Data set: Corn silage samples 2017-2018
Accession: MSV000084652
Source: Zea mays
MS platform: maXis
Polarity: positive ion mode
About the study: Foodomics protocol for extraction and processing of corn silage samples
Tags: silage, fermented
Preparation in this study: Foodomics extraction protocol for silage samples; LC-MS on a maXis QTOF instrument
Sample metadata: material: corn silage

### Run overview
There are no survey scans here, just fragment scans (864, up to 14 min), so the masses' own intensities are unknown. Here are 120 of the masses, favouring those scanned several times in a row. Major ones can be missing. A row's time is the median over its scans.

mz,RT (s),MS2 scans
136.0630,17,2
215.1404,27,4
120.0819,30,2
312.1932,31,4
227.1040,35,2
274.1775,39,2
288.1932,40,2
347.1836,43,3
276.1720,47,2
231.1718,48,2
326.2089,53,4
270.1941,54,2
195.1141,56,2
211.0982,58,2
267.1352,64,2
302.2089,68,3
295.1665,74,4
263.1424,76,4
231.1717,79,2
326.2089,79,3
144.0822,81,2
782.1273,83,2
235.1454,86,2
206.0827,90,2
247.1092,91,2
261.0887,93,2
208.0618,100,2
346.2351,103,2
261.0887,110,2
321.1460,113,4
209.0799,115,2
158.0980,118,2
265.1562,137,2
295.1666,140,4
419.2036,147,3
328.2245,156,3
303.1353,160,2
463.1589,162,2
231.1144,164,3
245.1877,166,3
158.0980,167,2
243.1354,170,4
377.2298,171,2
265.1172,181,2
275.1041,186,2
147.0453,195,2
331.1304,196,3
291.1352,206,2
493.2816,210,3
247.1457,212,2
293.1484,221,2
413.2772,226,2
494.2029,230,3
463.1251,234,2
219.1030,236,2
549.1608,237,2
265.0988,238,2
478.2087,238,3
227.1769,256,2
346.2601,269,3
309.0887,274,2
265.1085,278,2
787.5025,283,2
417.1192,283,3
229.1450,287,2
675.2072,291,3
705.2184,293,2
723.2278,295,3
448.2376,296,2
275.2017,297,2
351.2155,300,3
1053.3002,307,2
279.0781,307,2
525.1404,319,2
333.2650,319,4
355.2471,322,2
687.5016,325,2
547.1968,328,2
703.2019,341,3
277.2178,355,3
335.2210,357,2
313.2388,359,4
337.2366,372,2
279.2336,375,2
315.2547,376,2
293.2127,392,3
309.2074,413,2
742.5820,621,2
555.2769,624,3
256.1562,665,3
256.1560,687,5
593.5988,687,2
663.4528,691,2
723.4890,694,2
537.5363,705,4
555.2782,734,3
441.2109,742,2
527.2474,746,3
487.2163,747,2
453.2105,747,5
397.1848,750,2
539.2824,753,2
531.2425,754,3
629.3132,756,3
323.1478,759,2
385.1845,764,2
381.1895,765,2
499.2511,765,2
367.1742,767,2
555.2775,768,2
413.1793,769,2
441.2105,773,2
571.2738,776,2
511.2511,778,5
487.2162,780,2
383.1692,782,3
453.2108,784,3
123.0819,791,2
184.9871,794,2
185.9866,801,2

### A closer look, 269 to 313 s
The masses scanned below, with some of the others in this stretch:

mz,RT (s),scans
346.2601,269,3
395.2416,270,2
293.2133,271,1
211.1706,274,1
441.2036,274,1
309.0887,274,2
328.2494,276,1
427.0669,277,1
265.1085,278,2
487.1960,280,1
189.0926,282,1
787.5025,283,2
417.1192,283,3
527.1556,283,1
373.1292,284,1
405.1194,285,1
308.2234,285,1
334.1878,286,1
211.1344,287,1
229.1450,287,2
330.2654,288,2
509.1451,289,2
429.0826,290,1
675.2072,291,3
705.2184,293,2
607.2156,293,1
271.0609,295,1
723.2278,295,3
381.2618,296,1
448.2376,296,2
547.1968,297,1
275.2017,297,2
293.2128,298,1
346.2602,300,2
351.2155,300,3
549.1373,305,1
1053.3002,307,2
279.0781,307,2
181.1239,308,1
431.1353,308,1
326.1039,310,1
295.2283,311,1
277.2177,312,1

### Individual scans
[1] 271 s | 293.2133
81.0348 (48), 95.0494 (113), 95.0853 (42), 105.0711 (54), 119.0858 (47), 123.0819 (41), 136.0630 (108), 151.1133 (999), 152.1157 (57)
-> The ion is C18H29O3+. Confidence 1.00.
Peak assignments: m/z 81.0348 C5H5O+; m/z 95.0494 C6H7O+; m/z 95.0853 C7H11+; m/z 105.0711 C8H9+; m/z 119.0858 C9H11+; m/z 123.0819 C8H11O+; m/z 151.1133 C10H15O+
Possible structures for C18H28O3 [M+H]+ (probability): 12% CCCCCc1ccc(C=CCCCCCCC(=O)O)o1 (in silico); 88% not listed

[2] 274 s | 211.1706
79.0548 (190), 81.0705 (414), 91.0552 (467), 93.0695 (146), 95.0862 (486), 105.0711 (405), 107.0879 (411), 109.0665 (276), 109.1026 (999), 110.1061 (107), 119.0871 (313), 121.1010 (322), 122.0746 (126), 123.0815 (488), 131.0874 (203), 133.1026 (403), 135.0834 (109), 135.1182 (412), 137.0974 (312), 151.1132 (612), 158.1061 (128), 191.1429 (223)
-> The ion is C13H23O2+. Confidence 1.00.
Peak assignments: m/z 79.0548 C6H7+; m/z 81.0705 C6H9+; m/z 91.0552 C7H7+; m/z 95.0862 C7H11+; m/z 105.0711 C8H9+; m/z 109.0665 C7H9O+; m/z 109.1026 C8H13+; m/z 122.0746 C8H10O+•; m/z 123.0815 C8H11O+ (C5H12O lost); m/z 131.0874 C10H11+; m/z 133.1026 C10H13+; m/z 135.1182 C10H15+ (C3H8O2 lost); m/z 137.0974 C9H13O+ (C4H10O lost); m/z 151.1132 C10H15O+ (C3H8O lost)

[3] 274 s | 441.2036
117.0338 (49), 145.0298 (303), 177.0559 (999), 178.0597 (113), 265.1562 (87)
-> Level 2: Diferuloyl putrescine | C24H28N2O6 | [M+H]+ | COc1cc(C=CC(=O)NCCCCNC(=O)C=Cc2ccc(O)c(OC)c2)ccc1O. (Phenols).
Peak assignments: m/z 117.0338 C8H5O+; m/z 145.0298 C9H5O2+; m/z 177.0559 C10H9O3+ feruloyl acylium; m/z 265.1562 C14H21N2O3+ (*NCCCCNC(=O)C=Cc1ccc(O)c(OC)c1)

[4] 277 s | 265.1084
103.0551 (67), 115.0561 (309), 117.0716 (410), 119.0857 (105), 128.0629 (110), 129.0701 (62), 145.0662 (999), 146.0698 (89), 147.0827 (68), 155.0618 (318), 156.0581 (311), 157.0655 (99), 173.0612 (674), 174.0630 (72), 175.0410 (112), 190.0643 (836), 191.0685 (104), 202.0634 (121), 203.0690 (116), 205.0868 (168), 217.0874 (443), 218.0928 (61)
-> The ion is C14H17O5+. Confidence 0.97.
Peak assignments: m/z 103.0551 C8H7+; m/z 115.0561 C9H7+; m/z 117.0716 C9H9+; m/z 119.0857 C9H11+; m/z 128.0629 C10H8+•; m/z 129.0701 C10H9+; m/z 145.0662 C10H9O+; m/z 147.0827 C10H11O+; m/z 156.0581 C11H8O+•; m/z 173.0612 C11H9O2+ (C3H8O3 lost); m/z 175.0410 C10H7O3+ (C4H10O2 lost); m/z 190.0643 C11H10O3+•; m/z 202.0634 C12H10O3+•; m/z 205.0868 C12H13O3+ (C2H4O2 lost); m/z 217.0874 C13H13O3+ (CH4O2 lost)
Possible structures (probability): 6% COC(=O)C=CC=Cc1cc(OC)c(O)c(OC)c1 as [M+H]+; 5% COc1cc(C2OCC3C(O)OCC23)cc(OC)c1O as [M+H-H2O]+; 89% not listed

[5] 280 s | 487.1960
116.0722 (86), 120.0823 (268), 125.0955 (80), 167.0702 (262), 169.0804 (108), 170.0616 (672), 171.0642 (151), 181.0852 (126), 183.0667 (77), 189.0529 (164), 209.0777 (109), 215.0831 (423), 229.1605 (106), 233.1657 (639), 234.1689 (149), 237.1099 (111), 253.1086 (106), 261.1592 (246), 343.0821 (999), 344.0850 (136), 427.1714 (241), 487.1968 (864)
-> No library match. No confident formula. Small ions: 120.0823 C8H10N+, 116.0722 C5H10NO2+. Often a marker: 120.0823 (phenylalanine immonium); isomers are possible.

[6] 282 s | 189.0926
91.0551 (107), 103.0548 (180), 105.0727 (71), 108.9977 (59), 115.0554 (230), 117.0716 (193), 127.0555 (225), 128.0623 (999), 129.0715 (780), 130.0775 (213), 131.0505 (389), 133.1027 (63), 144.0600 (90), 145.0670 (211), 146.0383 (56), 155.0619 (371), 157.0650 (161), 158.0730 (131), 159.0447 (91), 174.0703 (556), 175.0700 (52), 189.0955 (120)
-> The ion is C12H13O2+. Confidence 1.00.
Peak assignments: m/z 91.0551 C7H7+ (C5H6O2 lost); m/z 103.0548 C8H7+ (C4H6O2 lost); m/z 115.0554 C9H7+ (C3H6O2 lost); m/z 117.0716 C9H9+ (C3H4O2 lost); m/z 127.0555 C10H7+ (C2H6O2 lost); m/z 128.0623 C10H8+•; m/z 129.0715 C10H9+ (C2H4O2 lost); m/z 131.0505 C9H7O+ (C3H6O lost); m/z 133.1027 C10H13+ (C2O2 lost); m/z 145.0670 C10H9O+ (C2H4O lost); m/z 158.0730 C11H10O+•; m/z 159.0447 C10H7O2+ (C2H6 lost); m/z 174.0703 C11H10O2+•

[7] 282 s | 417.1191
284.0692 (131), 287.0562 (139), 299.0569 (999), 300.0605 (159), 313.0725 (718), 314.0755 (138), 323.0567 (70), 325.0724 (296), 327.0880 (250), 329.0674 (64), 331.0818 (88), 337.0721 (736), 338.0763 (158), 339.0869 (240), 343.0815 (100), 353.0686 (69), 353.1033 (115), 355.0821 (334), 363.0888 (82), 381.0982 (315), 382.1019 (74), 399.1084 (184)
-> [M+H]+ of C21H20O9; a weak lead is CC1OC(c2c(O)cc(O)c3c(=O)cc(-c4ccc(O)c(O)c4)oc23)CC(O)C1O or something close to it. Confidence 0.50. Class: Flavonoids.
Peak assignments: m/z 284.0692 C16H12O5+•; m/z 287.0562 C15H11O6+; m/z 299.0569 C16H11O6+; m/z 313.0725 C17H13O6+; m/z 323.0567 C18H11O6+; m/z 325.0724 C18H13O6+ (C3H8O3 lost); m/z 327.0880 C18H15O6+ (C3H6O3 lost); m/z 329.0674 C17H13O7+ (C4H8O2 lost); m/z 331.0818 C17H15O7+ (C4H6O2 lost); m/z 337.0721 C19H13O6+; m/z 339.0869 C19H15O6+ (C2H6O3 lost); m/z 353.0686 C19H13O7+; m/z 353.1033 C20H17O6+ (CH2O2 + H2O lost); m/z 355.0821 C19H15O7+ (C2H6O2 lost); m/z 363.0888 C21H15O6+ (3 H2O lost); m/z 381.0982 C21H17O7+ (2 H2O lost); m/z 399.1084 C21H19O8+ (H2O lost)
Possible structures for C21H20O9 [M+H]+ (probability): 13% CC1OC(c2c(O)cc(O)c3c(=O)cc(-c4ccc(O)c(O)c4)oc23)CC(O)C1O; 4% CC1OC(c2c(O)cc3oc(-c4ccc(O)c(O)c4)cc(=O)c3c2O)CC(O)C1O; 83% not listed

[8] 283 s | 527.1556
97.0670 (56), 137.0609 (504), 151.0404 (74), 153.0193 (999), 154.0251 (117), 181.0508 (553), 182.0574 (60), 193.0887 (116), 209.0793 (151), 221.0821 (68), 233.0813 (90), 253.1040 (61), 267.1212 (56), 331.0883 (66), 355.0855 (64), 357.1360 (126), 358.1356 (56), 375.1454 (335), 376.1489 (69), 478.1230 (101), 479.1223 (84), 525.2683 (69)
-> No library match. Formula candidates: C22H27N2O13+ 0.10.

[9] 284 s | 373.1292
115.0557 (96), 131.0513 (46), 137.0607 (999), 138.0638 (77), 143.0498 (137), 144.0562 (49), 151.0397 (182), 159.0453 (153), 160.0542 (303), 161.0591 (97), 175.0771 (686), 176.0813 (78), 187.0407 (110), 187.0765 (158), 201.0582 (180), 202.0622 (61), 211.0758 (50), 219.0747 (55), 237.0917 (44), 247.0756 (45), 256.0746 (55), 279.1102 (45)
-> Likely formula C20H20O7 ([M+H]+, ion C20H21O7+). Confidence 0.94. Class: Lignan lactones.
Peak assignments: m/z 115.0557 C9H7+; m/z 131.0513 C9H7O+; m/z 137.0607 C8H9O2+; m/z 143.0498 C10H7O+; m/z 151.0397 C8H7O3+; m/z 159.0453 C10H7O2+; m/z 160.0542 C10H8O2+•; m/z 175.0771 C11H11O2+; m/z 187.0407 C11H7O3+; m/z 187.0765 C12H11O2+; m/z 211.0758 C14H11O2+; m/z 237.0917 C16H13O2+
Possible structures for C20H20O7 [M+H]+ (probability): 33% COc1cc(C2OC(=O)C3C(c4ccc(O)c(OC)c4)OCC23)ccc1O; 16% COc1cc(C2OC(c3ccc(O)c(OC)c3)C3C(=O)OCC23)ccc1O; 5% COc1cc(C2c3cc(O)c(OC)cc3C(O)C3COC(=O)C23)ccc1O; 46% not listed

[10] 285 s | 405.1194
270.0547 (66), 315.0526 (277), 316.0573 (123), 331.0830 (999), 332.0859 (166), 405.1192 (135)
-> Likely formula C20H20O9 ([M+H]+, ion C20H21O9+). Confidence 0.91. Class: Flavonoids.
Peak assignments: m/z 315.0526 C16H11O7+ (C4H10O2 lost); m/z 331.0830 C17H15O7+ (C3H6O2 lost); m/z 405.1192 precursor

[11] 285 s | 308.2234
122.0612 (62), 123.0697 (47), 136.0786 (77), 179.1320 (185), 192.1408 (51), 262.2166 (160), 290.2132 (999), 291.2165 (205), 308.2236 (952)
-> Likely formula C18H29NO3 ([M+H]+, ion C18H30NO3+). Confidence 0.98.
Peak assignments: m/z 122.0612 C7H8NO+; m/z 179.1320 C11H17NO+•; m/z 192.1408 C12H18NO+; m/z 290.2132 C18H28NO2+ (H2O lost); m/z 308.2236 precursor

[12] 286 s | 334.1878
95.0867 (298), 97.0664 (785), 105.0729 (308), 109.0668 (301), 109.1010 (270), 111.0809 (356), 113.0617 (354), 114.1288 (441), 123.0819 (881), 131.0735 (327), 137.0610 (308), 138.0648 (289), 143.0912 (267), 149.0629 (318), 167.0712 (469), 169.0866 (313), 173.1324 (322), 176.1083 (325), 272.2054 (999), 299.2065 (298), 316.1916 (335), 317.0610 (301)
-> Best ion formula, uncertain: C15H28NO7+. The call may need more than this one scan. Confidence 0.80.
Peak assignments: m/z 95.0867 C7H11+; m/z 97.0664 C6H9O+; m/z 109.0668 C7H9O+; m/z 109.1010 C8H13+; m/z 111.0809 C7H11O+; m/z 113.0617 C6H9O2+; m/z 123.0819 C8H11O+; m/z 137.0610 C8H9O2+; m/z 167.0712 C9H11O3+; m/z 169.0866 C9H13O3+; m/z 176.1083 C11H14NO+

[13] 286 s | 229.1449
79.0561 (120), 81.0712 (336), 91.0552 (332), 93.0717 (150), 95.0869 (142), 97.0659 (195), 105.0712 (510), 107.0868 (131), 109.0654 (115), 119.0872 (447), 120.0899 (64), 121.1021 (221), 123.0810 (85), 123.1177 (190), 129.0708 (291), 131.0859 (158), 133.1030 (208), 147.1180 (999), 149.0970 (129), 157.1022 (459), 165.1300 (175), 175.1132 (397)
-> Likely formula C12H20O4 ([M+H]+, ion C12H21O4+). Confidence 0.90.
Peak assignments: m/z 81.0712 C6H9+; m/z 91.0552 C7H7+; m/z 93.0717 C7H9+; m/z 95.0869 C7H11+; m/z 97.0659 C6H9O+; m/z 105.0712 C8H9+; m/z 107.0868 C8H11+; m/z 109.0654 C7H9O+; m/z 119.0872 C9H11+; m/z 121.1021 C9H13+; m/z 123.0810 C8H11O+; m/z 123.1177 C9H15+; m/z 129.0708 C10H9+; m/z 131.0859 C10H11+; m/z 133.1030 C10H13+; m/z 147.1180 C11H15+; m/z 149.0970 C10H13O+; m/z 157.1022 C12H13+; m/z 165.1300 C11H17O+ (CH2O2 + H2O lost); m/z 175.1132 C12H15O+ (3 H2O lost)

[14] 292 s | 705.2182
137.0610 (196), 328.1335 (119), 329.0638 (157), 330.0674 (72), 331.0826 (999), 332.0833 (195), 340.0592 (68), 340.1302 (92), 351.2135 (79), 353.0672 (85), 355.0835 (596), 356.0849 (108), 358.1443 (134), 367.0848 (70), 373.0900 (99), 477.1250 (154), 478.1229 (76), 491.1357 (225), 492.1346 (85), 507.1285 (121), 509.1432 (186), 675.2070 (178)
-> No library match. Formula candidates: C30H42O17P+ 0.11. Losses from the precursor: CH2O to 675.2070.

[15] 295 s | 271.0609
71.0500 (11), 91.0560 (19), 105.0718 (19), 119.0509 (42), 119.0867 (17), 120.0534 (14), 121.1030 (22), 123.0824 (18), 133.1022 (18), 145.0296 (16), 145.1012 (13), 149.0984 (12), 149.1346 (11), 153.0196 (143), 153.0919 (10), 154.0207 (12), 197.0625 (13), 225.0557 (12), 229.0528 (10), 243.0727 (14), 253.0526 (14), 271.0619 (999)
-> The ion is C15H11O5+. Confidence 0.99.
Peak assignments: m/z 91.0560 C7H7+; m/z 119.0509 C8H7O+; m/z 145.0296 C9H5O2+; m/z 153.0196 C7H5O4+; m/z 197.0625 C13H9O2+ (C2H2O3 lost); m/z 225.0557 C14H9O3+ (CH2O2 lost); m/z 229.0528 C13H9O4+ (C2H2O lost); m/z 253.0526 C15H9O4+ (H2O lost); m/z 271.0619 precursor

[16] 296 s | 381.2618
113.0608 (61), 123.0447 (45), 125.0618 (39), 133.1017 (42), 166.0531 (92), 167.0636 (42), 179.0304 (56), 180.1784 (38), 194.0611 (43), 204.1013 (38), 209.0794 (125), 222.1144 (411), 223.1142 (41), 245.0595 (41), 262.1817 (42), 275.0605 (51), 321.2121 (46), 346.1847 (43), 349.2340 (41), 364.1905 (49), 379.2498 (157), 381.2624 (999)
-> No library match. No confident formula. Small ions: 133.1017 C10H13+, 125.0618 C7H9O2+.

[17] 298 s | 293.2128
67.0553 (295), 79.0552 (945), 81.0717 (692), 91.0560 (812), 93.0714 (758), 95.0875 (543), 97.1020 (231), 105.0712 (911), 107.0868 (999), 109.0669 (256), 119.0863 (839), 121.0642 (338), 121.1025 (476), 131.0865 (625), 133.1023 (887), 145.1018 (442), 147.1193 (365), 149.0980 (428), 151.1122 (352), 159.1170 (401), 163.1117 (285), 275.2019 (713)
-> The ion is C18H29O3+. Confidence 1.00.
Peak assignments: m/z 67.0553 C5H7+; m/z 79.0552 C6H7+; m/z 81.0717 C6H9+; m/z 91.0560 C7H7+; m/z 93.0714 C7H9+; m/z 95.0875 C7H11+; m/z 97.1020 C7H13+; m/z 105.0712 C8H9+; m/z 107.0868 C8H11+; m/z 119.0863 C9H11+; m/z 121.1025 C9H13+; m/z 131.0865 C10H11+; m/z 133.1023 C10H13+; m/z 145.1018 C11H13+; m/z 149.0980 C10H13O+; m/z 151.1122 C10H15O+; m/z 275.2019 C18H27O2+ (H2O lost)

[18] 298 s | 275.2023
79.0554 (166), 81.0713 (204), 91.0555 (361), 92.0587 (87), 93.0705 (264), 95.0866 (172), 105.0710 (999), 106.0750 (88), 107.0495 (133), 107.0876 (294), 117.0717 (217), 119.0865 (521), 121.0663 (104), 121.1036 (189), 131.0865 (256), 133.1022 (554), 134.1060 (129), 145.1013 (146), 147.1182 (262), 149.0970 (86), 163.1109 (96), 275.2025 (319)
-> The ion is C18H27O2+. Confidence 1.00. Class: Fatty Acyls.
Peak assignments: m/z 79.0554 C6H7+; m/z 81.0713 C6H9+; m/z 91.0555 C7H7+; m/z 93.0705 C7H9+; m/z 95.0866 C7H11+; m/z 105.0710 C8H9+; m/z 107.0495 C7H7O+; m/z 107.0876 C8H11+; m/z 117.0717 C9H9+; m/z 119.0865 C9H11+; m/z 121.0663 C8H9O+; m/z 131.0865 C10H11+; m/z 133.1022 C10H13+; m/z 147.1182 C11H15+; m/z 149.0970 C10H13O+; m/z 275.2025 precursor

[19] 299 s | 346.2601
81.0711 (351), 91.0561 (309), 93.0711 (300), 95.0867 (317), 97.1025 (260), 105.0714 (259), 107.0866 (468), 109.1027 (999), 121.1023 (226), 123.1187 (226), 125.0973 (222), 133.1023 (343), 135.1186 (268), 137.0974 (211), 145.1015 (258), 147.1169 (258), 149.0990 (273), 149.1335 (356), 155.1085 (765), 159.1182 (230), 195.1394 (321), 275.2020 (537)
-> Likely formula C18H32O5 ([M+NH4]+, ion C18H36NO5+). Confidence 0.96. Class: Fatty Acyls.
Peak assignments: m/z 81.0711 C6H9+; m/z 91.0561 C7H7+; m/z 93.0711 C7H9+; m/z 95.0867 C7H11+; m/z 97.1025 C7H13+; m/z 105.0714 C8H9+; m/z 107.0866 C8H11+; m/z 109.1027 C8H13+; m/z 121.1023 C9H13+; m/z 123.1187 C9H15+; m/z 125.0973 C8H13O+; m/z 133.1023 C10H13+; m/z 135.1186 C10H15+; m/z 137.0974 C9H13O+; m/z 145.1015 C11H13+; m/z 149.1335 C11H17+; m/z 155.1085 C9H15O2+; m/z 159.1182 C12H15+; m/z 275.2020 C18H27O2+

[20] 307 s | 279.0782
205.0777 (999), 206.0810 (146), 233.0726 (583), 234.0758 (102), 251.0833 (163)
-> Likely formula C16H10N2O3 ([M+H]+, ion C16H11N2O3+). Confidence 0.99.
Peak assignments: m/z 205.0777 C14H9N2+ (C2H2O3 lost); m/z 233.0726 C15H9N2O+ (CH2O2 lost); m/z 251.0833 C15H11N2O2+ (CO lost)
Possible structures for C16H10N2O3 [M+H]+ (probability): 17% 1-(furan-3-yl)-9H-pyrido[3,4-b]indole-3-carboxylic acid, O=C(O)c1cc2c([nH]c3ccccc32)c(-c2ccoc2)n1; 15% Dehydroxymethylflazine, O=C(O)c1cc2c([nH]c3ccccc32)c(-c2ccco2)n1; 68% not listed

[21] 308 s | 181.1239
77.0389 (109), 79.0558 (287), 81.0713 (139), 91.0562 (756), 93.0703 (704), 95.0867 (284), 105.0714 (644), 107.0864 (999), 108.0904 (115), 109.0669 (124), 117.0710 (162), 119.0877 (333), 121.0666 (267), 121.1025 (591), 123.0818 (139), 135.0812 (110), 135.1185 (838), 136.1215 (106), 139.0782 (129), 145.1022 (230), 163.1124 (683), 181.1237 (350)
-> Formula C11H16O2, ion [M+H]+. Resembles Dihydroactinidiolide (O1C(=O)C=C2C(C)(C)CCCC12C) but not peak for peak; possibly an isomer. (Organoheterocyclic compounds > Benzofurans).
Peak assignments: m/z 77.0389 C6H5+; m/z 79.0558 C6H7+; m/z 81.0713 C6H9+; m/z 91.0562 C7H7+ (C4H10O2 lost); m/z 93.0703 C7H9+ (C4H8O2 lost); m/z 95.0867 C7H11+ (C4H6O2 lost); m/z 105.0714 C8H9+ (C3H8O2 lost); m/z 107.0864 C8H11+ (C3H6O2 lost); m/z 109.0669 C7H9O+ (C4H8O lost); m/z 117.0710 C9H9+; m/z 119.0877 C9H11+ (C2H6O2 lost); m/z 121.0666 C8H9O+ (C3H8O lost); m/z 121.1025 C9H13+ (C2H4O2 lost); m/z 123.0818 C8H11O+ (C3H6O lost); m/z 135.1185 C10H15+ (CH2O2 lost); m/z 145.1022 C11H13+ (2 H2O lost); m/z 163.1124 C11H15O+ (H2O lost); m/z 181.1237 precursor

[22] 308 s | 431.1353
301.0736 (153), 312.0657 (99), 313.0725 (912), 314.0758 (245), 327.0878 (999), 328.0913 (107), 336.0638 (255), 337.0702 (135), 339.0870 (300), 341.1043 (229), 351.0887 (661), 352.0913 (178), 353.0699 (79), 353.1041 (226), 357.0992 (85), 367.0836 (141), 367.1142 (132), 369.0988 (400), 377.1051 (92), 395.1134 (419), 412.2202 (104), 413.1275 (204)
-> Likely formula C22H22O9 ([M+H]+, ion C22H23O9+). Confidence 0.96. Class: Flavonoids.
Peak assignments: m/z 301.0736 C16H13O6+; m/z 313.0725 C17H13O6+; m/z 327.0878 C18H15O6+; m/z 336.0638 C19H12O6+•; m/z 339.0870 C19H15O6+ (C3H8O3 lost); m/z 341.1043 C19H17O6+ (C3H6O3 lost); m/z 351.0887 C20H15O6+; m/z 353.0699 C19H13O7+; m/z 353.1041 C20H17O6+ (C2H6O3 lost); m/z 357.0992 C19H17O7+ (C3H6O2 lost); m/z 367.0836 C20H15O7+; m/z 369.0988 C20H17O7+ (C2H6O2 lost); m/z 377.1051 C22H17O6+ (3 H2O lost); m/z 395.1134 C22H19O7+ (2 H2O lost); m/z 413.1275 C22H21O8+ (H2O lost)
Possible structures for C22H22O9 [M+H]+ (probability): 16% Alternanthin, COc1cc(-c2cc(=O)c3c(O)c(C4CC(O)C(O)C(C)O4)c(O)cc3o2)ccc1O; 6% Torosaflavone B, COc1ccc(-c2cc(=O)c3c(O)c(C4CC(O)C(O)C(C)O4)c(O)cc3o2)cc1O; 78% not listed

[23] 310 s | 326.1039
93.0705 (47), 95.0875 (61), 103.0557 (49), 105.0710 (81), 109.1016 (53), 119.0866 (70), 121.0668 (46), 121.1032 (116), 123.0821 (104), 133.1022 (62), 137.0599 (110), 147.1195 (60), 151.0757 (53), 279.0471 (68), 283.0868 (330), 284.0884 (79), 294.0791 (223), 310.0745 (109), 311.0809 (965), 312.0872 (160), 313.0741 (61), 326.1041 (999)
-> Likely formula C18H15NO5 ([M+H]+, ion C18H16NO5+). Confidence 0.78.
Peak assignments: m/z 93.0705 C7H9+; m/z 103.0557 C8H7+; m/z 105.0710 C8H9+; m/z 119.0866 C9H11+; m/z 121.0668 C8H9O+; m/z 123.0821 C8H11O+; m/z 137.0599 C8H9O2+; m/z 151.0757 C9H11O2+; m/z 283.0868 C16H13NO4+•; m/z 294.0791 C17H12NO4+ (CH4O lost); m/z 310.0745 C17H12NO5+ (CH4 lost); m/z 311.0809 C17H13NO5+•; m/z 326.1041 precursor

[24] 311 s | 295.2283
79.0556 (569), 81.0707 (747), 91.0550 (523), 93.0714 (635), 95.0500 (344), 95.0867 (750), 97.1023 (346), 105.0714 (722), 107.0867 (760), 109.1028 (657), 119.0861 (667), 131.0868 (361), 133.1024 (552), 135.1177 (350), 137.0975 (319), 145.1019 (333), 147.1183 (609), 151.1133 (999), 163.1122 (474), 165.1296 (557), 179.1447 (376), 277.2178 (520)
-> Likely formula C18H30O3 ([M+H]+, ion C18H31O3+). Confidence 0.93. Class: Fatty Acyls.
Peak assignments: m/z 79.0556 C6H7+; m/z 81.0707 C6H9+; m/z 91.0550 C7H7+; m/z 93.0714 C7H9+; m/z 95.0500 C6H7O+; m/z 95.0867 C7H11+; m/z 97.1023 C7H13+; m/z 105.0714 C8H9+; m/z 107.0867 C8H11+; m/z 109.1028 C8H13+; m/z 119.0861 C9H11+; m/z 131.0868 C10H11+; m/z 133.1024 C10H13+; m/z 135.1177 C10H15+; m/z 137.0975 C9H13O+; m/z 145.1019 C11H13+; m/z 147.1183 C11H15+; m/z 151.1133 C10H15O+; m/z 163.1122 C11H15O+; m/z 165.1296 C11H17O+; m/z 179.1447 C12H19O+; m/z 277.2178 C18H29O2+ (H2O lost)

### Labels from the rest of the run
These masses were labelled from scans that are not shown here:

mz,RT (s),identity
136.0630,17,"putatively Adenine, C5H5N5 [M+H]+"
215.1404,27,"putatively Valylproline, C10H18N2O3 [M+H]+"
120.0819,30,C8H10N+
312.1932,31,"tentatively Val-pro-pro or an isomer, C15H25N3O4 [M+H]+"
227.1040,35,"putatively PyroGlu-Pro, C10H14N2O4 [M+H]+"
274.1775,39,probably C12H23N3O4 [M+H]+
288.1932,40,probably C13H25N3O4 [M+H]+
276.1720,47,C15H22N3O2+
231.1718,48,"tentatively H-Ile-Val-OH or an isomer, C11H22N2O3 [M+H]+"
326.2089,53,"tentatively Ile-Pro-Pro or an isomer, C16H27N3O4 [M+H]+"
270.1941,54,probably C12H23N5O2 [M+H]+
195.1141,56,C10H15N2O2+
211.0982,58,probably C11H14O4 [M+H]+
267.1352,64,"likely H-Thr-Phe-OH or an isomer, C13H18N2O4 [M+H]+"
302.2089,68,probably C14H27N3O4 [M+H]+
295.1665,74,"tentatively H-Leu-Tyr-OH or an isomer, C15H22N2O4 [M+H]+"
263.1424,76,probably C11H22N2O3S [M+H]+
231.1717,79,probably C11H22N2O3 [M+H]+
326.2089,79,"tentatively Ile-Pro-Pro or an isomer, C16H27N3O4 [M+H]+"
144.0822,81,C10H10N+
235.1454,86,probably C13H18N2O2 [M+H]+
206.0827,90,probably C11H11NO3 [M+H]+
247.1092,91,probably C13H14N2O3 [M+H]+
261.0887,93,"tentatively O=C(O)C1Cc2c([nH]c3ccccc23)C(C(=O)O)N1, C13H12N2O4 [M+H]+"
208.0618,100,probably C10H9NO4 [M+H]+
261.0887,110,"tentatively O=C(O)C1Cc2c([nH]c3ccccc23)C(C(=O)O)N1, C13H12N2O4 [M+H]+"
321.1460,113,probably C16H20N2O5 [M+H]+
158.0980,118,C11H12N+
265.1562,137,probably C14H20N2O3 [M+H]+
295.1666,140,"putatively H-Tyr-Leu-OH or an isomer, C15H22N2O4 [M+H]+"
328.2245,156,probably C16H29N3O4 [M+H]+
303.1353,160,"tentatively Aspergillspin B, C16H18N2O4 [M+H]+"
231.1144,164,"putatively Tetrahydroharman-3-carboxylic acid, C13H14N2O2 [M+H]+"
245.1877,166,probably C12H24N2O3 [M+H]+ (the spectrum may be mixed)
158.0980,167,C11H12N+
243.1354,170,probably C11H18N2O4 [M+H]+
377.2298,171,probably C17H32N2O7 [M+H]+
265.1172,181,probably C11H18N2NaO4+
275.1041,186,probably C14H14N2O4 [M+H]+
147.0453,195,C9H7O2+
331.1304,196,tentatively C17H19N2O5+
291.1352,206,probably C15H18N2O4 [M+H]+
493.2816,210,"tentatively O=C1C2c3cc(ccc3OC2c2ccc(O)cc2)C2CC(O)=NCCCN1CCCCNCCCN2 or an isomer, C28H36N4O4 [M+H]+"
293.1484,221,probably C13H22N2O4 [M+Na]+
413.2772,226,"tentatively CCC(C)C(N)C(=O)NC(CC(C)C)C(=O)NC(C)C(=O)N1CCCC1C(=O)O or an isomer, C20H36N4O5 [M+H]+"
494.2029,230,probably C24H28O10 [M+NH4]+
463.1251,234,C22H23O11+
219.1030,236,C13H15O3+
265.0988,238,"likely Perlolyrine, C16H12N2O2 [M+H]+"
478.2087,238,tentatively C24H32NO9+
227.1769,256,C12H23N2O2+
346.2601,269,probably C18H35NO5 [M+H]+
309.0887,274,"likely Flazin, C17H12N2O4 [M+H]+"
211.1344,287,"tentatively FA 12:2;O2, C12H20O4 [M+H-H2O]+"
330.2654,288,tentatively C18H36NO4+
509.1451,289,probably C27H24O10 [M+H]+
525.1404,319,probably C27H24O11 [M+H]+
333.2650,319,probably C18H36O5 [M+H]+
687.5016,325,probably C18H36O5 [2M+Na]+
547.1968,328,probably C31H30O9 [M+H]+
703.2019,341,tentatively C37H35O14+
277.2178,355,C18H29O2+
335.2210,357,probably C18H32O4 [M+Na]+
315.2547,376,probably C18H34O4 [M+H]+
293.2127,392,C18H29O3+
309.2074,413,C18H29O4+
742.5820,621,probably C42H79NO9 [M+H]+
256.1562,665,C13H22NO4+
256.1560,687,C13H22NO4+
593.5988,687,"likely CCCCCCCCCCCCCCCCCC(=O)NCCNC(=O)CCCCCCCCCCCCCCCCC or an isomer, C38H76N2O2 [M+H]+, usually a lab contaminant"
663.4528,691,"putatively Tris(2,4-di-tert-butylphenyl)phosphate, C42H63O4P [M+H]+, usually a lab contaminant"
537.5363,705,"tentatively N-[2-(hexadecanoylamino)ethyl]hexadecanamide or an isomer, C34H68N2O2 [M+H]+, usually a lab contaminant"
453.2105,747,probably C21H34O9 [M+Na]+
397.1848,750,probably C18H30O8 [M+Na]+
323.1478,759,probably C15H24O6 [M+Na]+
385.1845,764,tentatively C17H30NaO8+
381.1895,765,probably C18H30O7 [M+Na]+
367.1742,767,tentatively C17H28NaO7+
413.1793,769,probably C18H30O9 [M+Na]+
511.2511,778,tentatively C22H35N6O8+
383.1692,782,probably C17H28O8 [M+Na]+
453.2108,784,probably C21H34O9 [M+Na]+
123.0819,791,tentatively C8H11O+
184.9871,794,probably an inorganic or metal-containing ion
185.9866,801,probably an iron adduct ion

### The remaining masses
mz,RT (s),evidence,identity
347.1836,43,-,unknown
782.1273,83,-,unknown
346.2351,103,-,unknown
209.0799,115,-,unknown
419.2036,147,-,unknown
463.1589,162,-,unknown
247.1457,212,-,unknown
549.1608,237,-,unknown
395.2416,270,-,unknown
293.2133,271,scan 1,C18H29O3+
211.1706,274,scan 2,C13H23O2+
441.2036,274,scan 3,"putatively Diferuloyl putrescine, C24H28N2O6 [M+H]+"
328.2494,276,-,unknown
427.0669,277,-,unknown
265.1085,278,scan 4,C14H17O5+
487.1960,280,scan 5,unknown
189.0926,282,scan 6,C12H13O2+
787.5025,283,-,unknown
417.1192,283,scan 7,"tentatively CC1OC(c2c(O)cc(O)c3c(=O)cc(-c4ccc(O)c(O)c4)oc23)CC(O)C1O or an isomer, C21H20O9 [M+H]+"
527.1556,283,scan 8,unknown
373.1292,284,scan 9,probably C20H20O7 [M+H]+
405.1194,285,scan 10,probably C20H20O9 [M+H]+
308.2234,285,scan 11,probably C18H29NO3 [M+H]+
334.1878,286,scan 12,tentatively C15H28NO7+
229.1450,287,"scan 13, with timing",probably [M+H]+ of the molecule that gives 211.1344 (tentatively FA 12:2;O2)
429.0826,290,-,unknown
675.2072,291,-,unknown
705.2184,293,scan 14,unknown
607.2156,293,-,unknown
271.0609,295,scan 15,C15H11O5+
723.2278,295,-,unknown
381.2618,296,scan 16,unknown
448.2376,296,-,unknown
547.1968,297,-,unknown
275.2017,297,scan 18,C18H27O2+
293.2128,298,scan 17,C18H29O3+
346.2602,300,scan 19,probably C18H32O5 [M+NH4]+
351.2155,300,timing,probably [M+Na]+ of the molecule that gives 346.2602 (C18H32O5)
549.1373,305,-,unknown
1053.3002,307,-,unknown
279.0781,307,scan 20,probably C16H10N2O3 [M+H]+
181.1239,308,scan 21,"tentatively Dihydroactinidiolide or an isomer, C11H16O2 [M+H]+"
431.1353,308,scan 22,probably C22H22O9 [M+H]+
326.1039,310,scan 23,probably C18H15NO5 [M+H]+
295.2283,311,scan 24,probably C18H30O3 [M+H]+
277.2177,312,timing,probably [M+H-H2O]+ of the molecule that gives 295.2283 (C18H30O3)
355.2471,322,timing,probably [M+Na]+ of the molecule that gives 333.2650 (C18H36O5)
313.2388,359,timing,probably [M+H]+ of the molecule that gives 335.2210 (C18H32O4)
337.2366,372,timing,probably [M+Na]+ of the molecule that gives 315.2547 (C18H34O4)
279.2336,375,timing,probably [M+H-2H2O]+ of the molecule that gives 315.2547 (C18H34O4)
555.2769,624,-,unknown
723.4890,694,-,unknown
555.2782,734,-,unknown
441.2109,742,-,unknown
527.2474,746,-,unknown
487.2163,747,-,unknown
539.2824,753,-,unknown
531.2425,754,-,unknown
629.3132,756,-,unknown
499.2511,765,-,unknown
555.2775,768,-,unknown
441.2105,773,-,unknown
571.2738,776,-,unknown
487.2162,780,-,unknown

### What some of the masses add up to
- At 287 s, 2 masses probably come from one molecule, tentatively FA 12:2;O2 (C12H20O4): 211.1344 [M+H-H2O]+ and 229.1450 [M+H]+.
- At 300 s, 2 masses probably come from one molecule, C18H32O5: 346.2602 [M+NH4]+ and 351.2155 [M+Na]+.
- At 311 s, 2 masses probably come from one molecule, C18H30O3: 295.2283 [M+H]+ and 277.2177 [M+H-H2O]+.
- At 319 s, 2 masses probably come from one molecule, C18H36O5: 333.2650 [M+H]+ and 355.2471 [M+Na]+.
- At 357 s, 2 masses probably come from one molecule, C18H32O4: 335.2210 [M+Na]+ and 313.2388 [M+H]+.
- At 376 s, 3 masses probably come from one molecule, C18H34O4: 315.2547 [M+H]+, 337.2366 [M+Na]+ and 279.2336 [M+H-2H2O]+.